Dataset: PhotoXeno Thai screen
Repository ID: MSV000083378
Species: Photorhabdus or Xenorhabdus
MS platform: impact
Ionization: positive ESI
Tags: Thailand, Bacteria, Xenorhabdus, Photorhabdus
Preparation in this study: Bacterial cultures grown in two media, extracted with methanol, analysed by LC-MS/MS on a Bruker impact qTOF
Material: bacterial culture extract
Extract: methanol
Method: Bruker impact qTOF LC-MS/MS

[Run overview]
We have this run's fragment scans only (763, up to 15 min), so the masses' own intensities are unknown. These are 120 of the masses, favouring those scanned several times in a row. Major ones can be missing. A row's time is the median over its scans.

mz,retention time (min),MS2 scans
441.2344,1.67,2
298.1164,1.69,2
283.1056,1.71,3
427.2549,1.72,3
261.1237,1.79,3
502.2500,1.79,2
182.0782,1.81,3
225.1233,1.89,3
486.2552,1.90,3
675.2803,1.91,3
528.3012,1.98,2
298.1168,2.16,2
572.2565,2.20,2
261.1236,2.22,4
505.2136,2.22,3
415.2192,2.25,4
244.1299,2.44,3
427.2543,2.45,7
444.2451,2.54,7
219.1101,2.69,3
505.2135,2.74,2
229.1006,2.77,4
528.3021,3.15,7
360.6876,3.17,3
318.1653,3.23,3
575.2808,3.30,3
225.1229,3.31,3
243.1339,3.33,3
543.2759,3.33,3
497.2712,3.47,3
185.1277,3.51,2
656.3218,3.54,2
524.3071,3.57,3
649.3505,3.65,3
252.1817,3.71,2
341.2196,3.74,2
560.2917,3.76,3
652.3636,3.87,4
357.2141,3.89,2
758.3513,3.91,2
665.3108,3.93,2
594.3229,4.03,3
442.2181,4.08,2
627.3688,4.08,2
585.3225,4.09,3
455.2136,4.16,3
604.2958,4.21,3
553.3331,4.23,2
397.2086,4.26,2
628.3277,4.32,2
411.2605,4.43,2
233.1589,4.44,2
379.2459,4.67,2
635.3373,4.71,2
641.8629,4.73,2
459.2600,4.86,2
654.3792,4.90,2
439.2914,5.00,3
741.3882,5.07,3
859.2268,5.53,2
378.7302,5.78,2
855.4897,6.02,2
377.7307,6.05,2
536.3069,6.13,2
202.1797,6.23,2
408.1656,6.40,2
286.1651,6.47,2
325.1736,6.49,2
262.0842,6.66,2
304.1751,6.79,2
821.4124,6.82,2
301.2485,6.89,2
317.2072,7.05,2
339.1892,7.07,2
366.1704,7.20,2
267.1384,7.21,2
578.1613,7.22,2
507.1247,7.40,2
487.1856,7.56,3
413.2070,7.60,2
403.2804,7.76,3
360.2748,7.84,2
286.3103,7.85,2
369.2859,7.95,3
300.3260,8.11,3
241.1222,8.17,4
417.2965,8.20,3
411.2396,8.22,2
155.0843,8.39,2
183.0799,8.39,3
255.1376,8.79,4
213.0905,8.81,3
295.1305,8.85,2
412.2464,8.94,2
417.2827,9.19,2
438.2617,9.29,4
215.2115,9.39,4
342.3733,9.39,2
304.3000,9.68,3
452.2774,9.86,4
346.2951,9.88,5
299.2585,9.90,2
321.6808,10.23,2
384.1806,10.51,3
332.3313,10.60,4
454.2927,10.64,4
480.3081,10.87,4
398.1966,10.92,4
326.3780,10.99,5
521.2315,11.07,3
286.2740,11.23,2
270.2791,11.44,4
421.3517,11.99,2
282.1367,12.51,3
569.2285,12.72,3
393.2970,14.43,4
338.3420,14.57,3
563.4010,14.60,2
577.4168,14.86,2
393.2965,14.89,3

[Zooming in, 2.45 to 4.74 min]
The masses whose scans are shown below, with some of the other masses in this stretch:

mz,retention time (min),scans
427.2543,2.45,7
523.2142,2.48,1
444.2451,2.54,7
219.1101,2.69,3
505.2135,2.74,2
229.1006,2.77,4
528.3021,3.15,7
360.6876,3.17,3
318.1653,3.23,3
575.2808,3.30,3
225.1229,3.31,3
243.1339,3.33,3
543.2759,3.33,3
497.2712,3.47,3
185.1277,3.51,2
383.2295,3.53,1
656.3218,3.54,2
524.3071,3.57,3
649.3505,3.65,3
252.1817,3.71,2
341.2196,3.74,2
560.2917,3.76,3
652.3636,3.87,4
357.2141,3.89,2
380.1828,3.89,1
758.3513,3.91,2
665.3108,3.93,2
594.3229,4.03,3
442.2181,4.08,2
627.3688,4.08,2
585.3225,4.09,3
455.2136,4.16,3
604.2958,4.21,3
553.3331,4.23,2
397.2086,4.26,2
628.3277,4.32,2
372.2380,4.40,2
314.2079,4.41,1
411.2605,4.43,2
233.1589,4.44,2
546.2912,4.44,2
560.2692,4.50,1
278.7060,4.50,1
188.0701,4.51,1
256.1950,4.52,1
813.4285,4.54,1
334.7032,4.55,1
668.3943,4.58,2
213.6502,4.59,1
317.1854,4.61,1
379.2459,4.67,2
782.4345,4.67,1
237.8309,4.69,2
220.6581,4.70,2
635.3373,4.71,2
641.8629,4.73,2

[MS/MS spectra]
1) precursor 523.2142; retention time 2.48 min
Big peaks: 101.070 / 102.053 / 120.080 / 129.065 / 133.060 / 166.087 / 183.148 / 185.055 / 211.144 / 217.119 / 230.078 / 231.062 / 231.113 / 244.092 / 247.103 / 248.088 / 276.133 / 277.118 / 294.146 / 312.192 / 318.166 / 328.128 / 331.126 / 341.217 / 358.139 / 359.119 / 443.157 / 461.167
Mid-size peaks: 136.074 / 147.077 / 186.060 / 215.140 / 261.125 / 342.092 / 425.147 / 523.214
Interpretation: Ion C22H31N6O9+, likely [M+H]+ of C22H30N6O9; structure open. Estimated probability 0.99. Class: Polypeptides.
Annotated peaks:
101.070: C4H9N2O+
102.053: C4H8NO2+
129.065: C5H9N2O2+
133.060: C4H9N2O3+
136.074: C8H10NO+
147.077: C5H11N2O3+
166.087: C9H12NO2+
183.148: C10H19N2O+
244.092: C9H14N3O5+
247.103: C8H15N4O5+
276.133: C14H18N3O3+
328.128: C17H18N3O4+
358.139: C18H20N3O5+
425.147: C21H21N4O6+
443.157: C21H23N4O7+
461.167: C21H25N4O8+
523.214: C22H31N6O9+ precursor

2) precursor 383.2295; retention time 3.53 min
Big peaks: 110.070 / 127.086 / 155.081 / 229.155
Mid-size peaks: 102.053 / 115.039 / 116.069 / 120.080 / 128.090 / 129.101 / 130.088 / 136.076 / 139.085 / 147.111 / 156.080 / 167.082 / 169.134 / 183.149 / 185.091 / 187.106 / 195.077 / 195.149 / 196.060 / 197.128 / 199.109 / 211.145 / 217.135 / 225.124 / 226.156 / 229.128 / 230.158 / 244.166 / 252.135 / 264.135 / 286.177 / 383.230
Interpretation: Ion C18H31N4O5+, likely [M+H]+ of C18H30N4O5; structure open. Estimated probability 0.96. Class: Polypeptides.
Annotated peaks:
102.053: C4H8NO2+
110.070: C5H8N3+
115.039: C5H7O3+
116.069: C5H10NO2+
127.086: C6H11N2O+
129.101: C6H13N2O+
136.076: C8H10NO+
139.085: C7H11N2O+
147.111: C6H15N2O2+
155.081: C7H11N2O2+
156.080: C11H10N+
167.082: C8H11N2O2+
169.134: C9H17N2O+
183.149: C10H19N2O+
185.091: C8H13N2O3+
187.106: C8H15N2O3+
195.077: C9H11N2O3+
195.149: C11H19N2O+
196.060: C9H10NO4+
197.128: C10H17N2O2+
217.135: C13H17N2O+
229.128: C9H17N4O3+
264.135: C13H18N3O3+
383.230: C18H31N4O5+ precursor

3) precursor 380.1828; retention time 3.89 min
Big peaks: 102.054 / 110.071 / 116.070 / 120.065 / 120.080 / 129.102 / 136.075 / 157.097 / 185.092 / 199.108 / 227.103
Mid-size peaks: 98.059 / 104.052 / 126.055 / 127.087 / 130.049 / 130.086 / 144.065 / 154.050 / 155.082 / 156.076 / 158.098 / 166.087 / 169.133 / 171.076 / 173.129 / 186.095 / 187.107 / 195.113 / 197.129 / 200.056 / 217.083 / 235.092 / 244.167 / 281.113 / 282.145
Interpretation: Ion formula probably C18H26N3O6+. Estimated probability 0.63.
Annotated peaks:
98.059: C5H8NO+
102.054: C4H8NO2+
110.071: C5H8N3+
116.070: C5H10NO2+
120.065: C4H10NO3+
126.055: C6H8NO2+
127.087: C6H11N2O+
129.102: C6H13N2O+
130.049: C5H8NO3+
130.086: C6H12NO2+
136.075: C8H10NO+
144.065: C6H10NO3+
154.050: C7H8NO3+
155.082: C7H11N2O2+
156.076: C6H10N3O2+
157.097: C7H13N2O2+
166.087: C9H12NO2+
169.133: C9H17N2O+
171.076: C7H11N2O3+
173.129: C8H17N2O2+
185.092: C8H13N2O3+
187.107: C8H15N2O3+
195.113: C10H15N2O2+
199.108: C9H15N2O3+
200.056: C8H10NO5+
281.113: C13H17N2O5+
282.145: C13H20N3O4+

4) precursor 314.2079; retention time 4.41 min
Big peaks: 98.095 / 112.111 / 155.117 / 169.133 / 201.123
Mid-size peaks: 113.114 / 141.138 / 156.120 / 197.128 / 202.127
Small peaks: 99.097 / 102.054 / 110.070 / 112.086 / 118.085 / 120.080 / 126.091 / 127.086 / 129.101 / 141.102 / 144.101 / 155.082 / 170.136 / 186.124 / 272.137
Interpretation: Ion C15H28N3O4+, likely [M+H]+ of C15H27N3O4; structure open. Estimated probability 0.71. Class: Carboxylic acids and derivatives.
Annotated peaks:
98.095: C6H12N+
102.054: C4H8NO2+
112.111: C7H14N+
118.085: C5H12NO2+
127.086: C6H11N2O+
141.138: C8H17N2+
155.082: C7H11N2O2+
155.117: C8H15N2O+
169.133: C9H17N2O+
197.128: C10H17N2O2+
201.123: C9H17N2O3+

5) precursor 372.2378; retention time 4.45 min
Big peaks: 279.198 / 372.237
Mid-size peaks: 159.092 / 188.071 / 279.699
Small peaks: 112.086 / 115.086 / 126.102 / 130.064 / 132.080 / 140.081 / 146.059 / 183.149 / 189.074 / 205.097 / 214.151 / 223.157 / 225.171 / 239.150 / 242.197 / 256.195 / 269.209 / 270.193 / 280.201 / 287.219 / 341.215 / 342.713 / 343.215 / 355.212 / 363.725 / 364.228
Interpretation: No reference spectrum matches. No confident formula.

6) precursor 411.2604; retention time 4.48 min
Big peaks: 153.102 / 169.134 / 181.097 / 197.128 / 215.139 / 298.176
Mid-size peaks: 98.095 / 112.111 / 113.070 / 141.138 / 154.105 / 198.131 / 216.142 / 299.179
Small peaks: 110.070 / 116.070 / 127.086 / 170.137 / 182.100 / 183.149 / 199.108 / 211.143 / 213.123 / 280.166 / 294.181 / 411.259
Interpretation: Ion C20H35N4O5+, likely [M+H]+ of C20H34N4O5; structure open. Estimated probability 0.87.
Annotated peaks:
98.095: C6H12N+
112.111: C7H14N+
113.070: C5H9N2O+
141.138: C8H17N2+
153.102: C8H13N2O+
169.134: C9H17N2O+
181.097: C9H13N2O2+
197.128: C10H17N2O2+
213.123: C10H17N2O3+
215.139: C10H19N2O3+
411.259: C20H35N4O5+ precursor

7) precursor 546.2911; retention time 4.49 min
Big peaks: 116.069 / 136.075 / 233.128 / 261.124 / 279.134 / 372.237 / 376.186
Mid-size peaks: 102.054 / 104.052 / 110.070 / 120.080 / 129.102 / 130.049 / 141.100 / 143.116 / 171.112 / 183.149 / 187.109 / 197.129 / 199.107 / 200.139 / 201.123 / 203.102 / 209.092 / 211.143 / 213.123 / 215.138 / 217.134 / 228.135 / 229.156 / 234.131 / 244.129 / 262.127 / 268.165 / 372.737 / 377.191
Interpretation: Ion formula probably C27H40N5O7+. Estimated probability 0.55.
Annotated peaks:
102.054: C4H8NO2+
110.070: C5H8N3+
116.069: C5H10NO2+
129.102: C6H13N2O+
130.049: C5H8NO3+
136.075: C8H10NO+
141.100: C7H13N2O+
143.116: C7H15N2O+
171.112: C8H15N2O2+
183.149: C10H19N2O+
199.107: C9H15N2O3+
200.139: C9H18N3O2+
201.123: C9H17N2O3+
203.102: C8H15N2O4+
209.092: C10H13N2O3+
211.143: C11H19N2O2+
213.123: C10H17N2O3+
215.138: C10H19N2O3+
217.134: C13H17N2O+

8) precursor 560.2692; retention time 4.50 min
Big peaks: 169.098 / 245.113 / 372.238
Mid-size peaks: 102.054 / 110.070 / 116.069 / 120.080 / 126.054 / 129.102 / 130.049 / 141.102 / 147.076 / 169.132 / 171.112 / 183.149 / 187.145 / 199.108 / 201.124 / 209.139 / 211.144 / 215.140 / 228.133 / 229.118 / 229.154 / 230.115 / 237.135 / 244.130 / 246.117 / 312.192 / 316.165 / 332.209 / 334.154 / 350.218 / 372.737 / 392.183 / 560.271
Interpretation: Ion C27H38N5O8+, likely [M+H]+ of C27H37N5O8; structure open. Estimated probability 0.74.
Annotated peaks:
102.054: C4H8NO2+
110.070: C5H8N3+
116.069: C5H10NO2+
126.054: C6H8NO2+
129.102: C6H13N2O+
130.049: C5H8NO3+
141.102: C7H13N2O+
147.076: C5H11N2O3+
169.098: C8H13N2O2+
169.132: C9H17N2O+
171.112: C8H15N2O2+
183.149: C10H19N2O+
187.145: C14H19+
199.108: C9H15N2O3+
211.144: C11H19N2O2+
228.133: C10H18N3O3+
229.118: C10H17N2O4+
229.154: C11H21N2O3+
560.271: C27H38N5O8+ precursor
Chance of each structure for C27H37N5O8 [M+H]+:
CC(N)C(=O)N1CCCC1C(=O)NC(Cc1ccccc1)C(=O)N1CCCC1C(=O)NC(CCC(=O)O)C(=O)O (0.32)
other (0.68)

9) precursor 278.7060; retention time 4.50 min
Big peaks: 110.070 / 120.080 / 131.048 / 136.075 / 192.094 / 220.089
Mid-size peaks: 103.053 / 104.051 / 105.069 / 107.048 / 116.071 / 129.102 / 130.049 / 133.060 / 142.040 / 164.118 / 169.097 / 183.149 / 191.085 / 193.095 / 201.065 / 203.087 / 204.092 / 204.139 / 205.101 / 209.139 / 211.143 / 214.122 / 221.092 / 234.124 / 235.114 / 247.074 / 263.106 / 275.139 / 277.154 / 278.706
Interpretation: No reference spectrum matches. No confident formula.

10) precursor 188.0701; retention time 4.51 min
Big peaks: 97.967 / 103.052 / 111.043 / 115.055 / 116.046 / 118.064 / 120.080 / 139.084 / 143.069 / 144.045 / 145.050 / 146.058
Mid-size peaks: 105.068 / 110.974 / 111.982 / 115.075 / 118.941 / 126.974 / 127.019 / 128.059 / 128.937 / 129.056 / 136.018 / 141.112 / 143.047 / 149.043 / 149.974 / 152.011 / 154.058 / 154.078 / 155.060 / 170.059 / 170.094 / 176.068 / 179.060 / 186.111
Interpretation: Ion formula probably C11H10NO2+. Much of the strong signal is not assigned to this ion.

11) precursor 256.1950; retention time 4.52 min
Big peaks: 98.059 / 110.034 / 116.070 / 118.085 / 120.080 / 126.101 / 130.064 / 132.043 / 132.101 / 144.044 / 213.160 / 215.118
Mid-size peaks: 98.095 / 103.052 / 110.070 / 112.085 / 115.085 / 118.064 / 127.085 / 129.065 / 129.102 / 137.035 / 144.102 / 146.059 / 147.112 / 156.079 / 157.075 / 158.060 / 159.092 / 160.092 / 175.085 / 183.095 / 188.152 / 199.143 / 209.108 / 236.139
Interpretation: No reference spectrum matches. No confident formula. Fragments with one fitting formula: 118.085 C5H12NO2+.

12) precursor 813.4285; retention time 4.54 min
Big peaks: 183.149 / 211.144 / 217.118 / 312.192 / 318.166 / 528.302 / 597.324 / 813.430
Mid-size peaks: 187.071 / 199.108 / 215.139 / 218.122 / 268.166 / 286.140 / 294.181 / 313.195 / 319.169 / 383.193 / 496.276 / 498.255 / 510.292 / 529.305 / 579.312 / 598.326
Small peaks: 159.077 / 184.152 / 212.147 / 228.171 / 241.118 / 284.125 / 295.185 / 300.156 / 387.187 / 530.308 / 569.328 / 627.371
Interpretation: Ion C36H61N8O13+, likely [M+H]+ of C36H60N8O13; structure open. Estimated probability 0.81.
Annotated peaks:
159.077: C6H11N2O3+
183.149: C10H19N2O+
199.108: C9H15N2O3+
211.144: C11H19N2O2+
215.139: C10H19N2O3+
813.430: C36H61N8O13+ precursor

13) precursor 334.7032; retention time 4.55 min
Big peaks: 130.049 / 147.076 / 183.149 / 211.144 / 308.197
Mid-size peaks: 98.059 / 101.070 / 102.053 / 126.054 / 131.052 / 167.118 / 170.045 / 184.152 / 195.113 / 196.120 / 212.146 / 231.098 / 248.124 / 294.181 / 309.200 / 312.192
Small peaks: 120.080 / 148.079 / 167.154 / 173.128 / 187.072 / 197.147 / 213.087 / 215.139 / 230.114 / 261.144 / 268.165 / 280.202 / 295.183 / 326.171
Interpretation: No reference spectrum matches. No confident formula. Fragments with one fitting formula: 102.053 C4H8NO2+, 101.070 C4H9N2O+.

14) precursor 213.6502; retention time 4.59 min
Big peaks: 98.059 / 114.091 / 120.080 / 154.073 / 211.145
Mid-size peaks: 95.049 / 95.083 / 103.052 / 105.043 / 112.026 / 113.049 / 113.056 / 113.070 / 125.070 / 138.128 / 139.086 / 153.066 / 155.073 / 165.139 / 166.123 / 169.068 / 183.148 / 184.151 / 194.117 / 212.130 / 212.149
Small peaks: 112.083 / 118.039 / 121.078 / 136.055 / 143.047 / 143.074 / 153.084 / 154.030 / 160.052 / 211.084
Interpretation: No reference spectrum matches. No confident formula.

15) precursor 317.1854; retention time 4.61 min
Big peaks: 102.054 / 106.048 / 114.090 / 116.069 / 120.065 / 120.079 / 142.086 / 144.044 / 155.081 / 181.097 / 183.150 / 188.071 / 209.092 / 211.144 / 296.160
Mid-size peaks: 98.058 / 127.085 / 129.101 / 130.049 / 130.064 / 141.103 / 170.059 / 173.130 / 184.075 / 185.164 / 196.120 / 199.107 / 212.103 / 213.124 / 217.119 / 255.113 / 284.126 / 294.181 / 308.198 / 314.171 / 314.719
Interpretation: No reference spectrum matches. Tentative formulas, best first: C18H25N2O3+ 0.16. Fragments with one fitting formula: 116.069 C5H10NO2+, 106.048 C3H8NO3+, 102.054 C4H8NO2+.

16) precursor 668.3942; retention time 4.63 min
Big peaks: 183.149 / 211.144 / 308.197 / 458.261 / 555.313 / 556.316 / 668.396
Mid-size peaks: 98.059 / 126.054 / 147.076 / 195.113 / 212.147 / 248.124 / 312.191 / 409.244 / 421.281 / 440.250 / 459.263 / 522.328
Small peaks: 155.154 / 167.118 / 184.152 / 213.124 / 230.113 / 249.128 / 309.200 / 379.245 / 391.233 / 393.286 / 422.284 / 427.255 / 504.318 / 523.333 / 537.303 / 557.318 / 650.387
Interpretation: [M+H]+ of C31H53N7O9; a weak lead is CCC(C)C(N)C(=O)N1CCCC1C(=O)N1CCCC1C(=O)NC(CC(C)C)C(=O)NC(C(=O)NC(CCC(N)=O)C(=O)O)C(C)O or something close to it. Estimated probability 0.52. Class: Polypeptides.
Annotated peaks:
98.059: C5H8NO+
126.054: C6H8NO2+
147.076: C5H11N2O3+
183.149: C10H19N2O+
195.113: C10H15N2O2+
211.144: C11H19N2O2+
440.250: C20H34N5O6+
522.328: C26H44N5O6+
668.396: C31H54N7O9+ precursor
Chance of each structure for C31H53N7O9 [M+H]+:
CCC(C)C(N)C(=O)N1CCCC1C(=O)N1CCCC1C(=O)NC(CC(C)C)C(=O)NC(C(=O)NC(CCC(N)=O)C(=O)O)C(C)O (0.37)
CCC(C)C(N)C(=O)N1CCCC1C(=O)N1CCCC1C(=O)NC(C(=O)NC(C(=O)NC(CCC(N)=O)C(=O)O)C(C)O)C(C)CC (in silico) (0.03)
other (0.60)

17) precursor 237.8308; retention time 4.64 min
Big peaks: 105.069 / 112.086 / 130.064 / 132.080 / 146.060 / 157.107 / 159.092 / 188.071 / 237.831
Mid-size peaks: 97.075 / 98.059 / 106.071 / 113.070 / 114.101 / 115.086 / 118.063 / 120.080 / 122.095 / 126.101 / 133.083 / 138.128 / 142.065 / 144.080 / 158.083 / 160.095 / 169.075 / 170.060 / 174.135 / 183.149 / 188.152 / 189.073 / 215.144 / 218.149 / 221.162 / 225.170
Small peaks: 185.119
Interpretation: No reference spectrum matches. No confident formula.

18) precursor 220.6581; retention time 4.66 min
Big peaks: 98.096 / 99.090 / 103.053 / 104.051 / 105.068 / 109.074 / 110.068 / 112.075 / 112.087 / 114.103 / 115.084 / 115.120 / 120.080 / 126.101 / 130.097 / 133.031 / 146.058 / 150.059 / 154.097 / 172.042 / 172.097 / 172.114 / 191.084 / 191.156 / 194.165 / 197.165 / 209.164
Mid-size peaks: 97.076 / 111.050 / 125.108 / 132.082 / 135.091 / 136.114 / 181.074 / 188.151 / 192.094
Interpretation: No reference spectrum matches. No confident formula.

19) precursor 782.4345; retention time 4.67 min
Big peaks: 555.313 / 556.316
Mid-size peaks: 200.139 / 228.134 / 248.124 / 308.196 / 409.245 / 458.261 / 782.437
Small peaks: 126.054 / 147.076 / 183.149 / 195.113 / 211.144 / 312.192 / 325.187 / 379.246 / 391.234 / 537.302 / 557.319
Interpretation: [M+H]+ of C35H59N9O11; a weak lead is CCC(C)C(NC(=O)C(N)CC(N)=O)C(=O)N1CCCC1C(=O)N1CCCC1C(=O)NC(CC(C)C)C(=O)NC(C(=O)NC(CCC(N)=O)C(=O)O)C(C)O or something close to it. Estimated probability 0.52. Class: Polypeptides.
Annotated peaks:
200.139: C9H18N3O2+
211.144: C11H19N2O2+
782.437: C35H60N9O11+ precursor
Chance of each structure for C35H59N9O11 [M+H]+:
CCC(C)C(NC(=O)C(N)CC(N)=O)C(=O)N1CCCC1C(=O)N1CCCC1C(=O)NC(CC(C)C)C(=O)NC(C(=O)NC(CCC(N)=O)C(=O)O)C(C)O (0.26)
other (0.74)

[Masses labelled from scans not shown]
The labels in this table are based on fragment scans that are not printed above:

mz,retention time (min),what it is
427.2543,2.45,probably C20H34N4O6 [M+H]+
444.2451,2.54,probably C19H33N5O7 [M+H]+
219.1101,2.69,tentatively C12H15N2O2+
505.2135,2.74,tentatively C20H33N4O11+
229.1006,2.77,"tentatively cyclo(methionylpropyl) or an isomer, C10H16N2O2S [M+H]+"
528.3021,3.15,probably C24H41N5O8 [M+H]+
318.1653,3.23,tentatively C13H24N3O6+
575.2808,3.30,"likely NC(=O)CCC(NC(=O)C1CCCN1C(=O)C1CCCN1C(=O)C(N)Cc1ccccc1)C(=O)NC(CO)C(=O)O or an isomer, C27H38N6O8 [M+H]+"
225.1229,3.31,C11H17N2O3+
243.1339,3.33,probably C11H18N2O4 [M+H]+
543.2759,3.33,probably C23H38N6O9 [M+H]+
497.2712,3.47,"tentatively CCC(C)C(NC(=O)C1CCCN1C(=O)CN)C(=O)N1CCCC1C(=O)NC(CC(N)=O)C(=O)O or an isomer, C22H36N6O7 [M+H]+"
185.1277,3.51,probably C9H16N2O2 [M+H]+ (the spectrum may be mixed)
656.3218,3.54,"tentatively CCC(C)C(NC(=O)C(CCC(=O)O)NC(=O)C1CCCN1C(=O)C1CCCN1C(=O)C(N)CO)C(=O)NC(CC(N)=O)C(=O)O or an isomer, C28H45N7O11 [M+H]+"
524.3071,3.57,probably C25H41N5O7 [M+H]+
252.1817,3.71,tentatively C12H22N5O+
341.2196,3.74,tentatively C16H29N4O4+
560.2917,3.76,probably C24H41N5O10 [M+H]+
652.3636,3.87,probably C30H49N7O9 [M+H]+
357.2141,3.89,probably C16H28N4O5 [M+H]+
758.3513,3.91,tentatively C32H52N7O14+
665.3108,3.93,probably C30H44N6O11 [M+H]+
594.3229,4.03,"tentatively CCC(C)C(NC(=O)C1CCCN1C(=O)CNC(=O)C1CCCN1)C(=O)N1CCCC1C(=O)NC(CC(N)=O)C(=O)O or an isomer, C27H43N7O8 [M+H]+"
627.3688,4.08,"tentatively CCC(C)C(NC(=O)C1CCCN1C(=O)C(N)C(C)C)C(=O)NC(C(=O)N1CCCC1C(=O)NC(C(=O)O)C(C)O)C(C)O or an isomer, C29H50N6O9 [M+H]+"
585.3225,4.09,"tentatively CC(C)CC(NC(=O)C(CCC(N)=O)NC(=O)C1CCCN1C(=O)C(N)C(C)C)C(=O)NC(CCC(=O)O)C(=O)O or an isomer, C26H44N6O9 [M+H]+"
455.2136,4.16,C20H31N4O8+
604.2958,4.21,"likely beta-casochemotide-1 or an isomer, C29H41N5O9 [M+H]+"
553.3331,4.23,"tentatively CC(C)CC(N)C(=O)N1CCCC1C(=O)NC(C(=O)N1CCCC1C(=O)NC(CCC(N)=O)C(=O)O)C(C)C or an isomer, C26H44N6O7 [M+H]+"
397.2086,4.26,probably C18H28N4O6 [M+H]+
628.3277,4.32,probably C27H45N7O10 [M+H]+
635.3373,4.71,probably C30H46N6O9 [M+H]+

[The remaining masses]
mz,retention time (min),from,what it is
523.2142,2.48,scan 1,probably C22H30N6O9 [M+H]+
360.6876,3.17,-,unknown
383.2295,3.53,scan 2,probably C18H30N4O5 [M+H]+
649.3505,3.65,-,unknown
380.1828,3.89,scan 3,tentatively C18H26N3O6+
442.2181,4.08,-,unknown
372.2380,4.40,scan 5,unknown
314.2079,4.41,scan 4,probably C15H27N3O4 [M+H]+
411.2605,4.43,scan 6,probably C20H34N4O5 [M+H]+
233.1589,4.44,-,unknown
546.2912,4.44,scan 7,tentatively C27H40N5O7+
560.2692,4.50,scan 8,probably C27H37N5O8 [M+H]+
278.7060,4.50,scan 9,unknown
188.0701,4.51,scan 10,tentatively C11H10NO2+ (the spectrum may be mixed)
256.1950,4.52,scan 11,unknown
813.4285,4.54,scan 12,probably C36H60N8O13 [M+H]+
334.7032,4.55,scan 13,unknown
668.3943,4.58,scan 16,"tentatively CCC(C)C(N)C(=O)N1CCCC1C(=O)N1CCCC1C(=O)NC(CC(C)C)C(=O)NC(C(=O)NC(CCC(N)=O)C(=O)O)C(C)O or an isomer, C31H53N7O9 [M+H]+"
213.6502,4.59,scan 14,unknown
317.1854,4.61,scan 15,unknown
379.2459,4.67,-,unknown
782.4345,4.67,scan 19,"tentatively CCC(C)C(NC(=O)C(N)CC(N)=O)C(=O)N1CCCC1C(=O)N1CCCC1C(=O)NC(CC(C)C)C(=O)NC(C(=O)NC(CCC(N)=O)C(=O)O)C(C)O or an isomer, C35H59N9O11 [M+H]+"
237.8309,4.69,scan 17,unknown
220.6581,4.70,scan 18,unknown
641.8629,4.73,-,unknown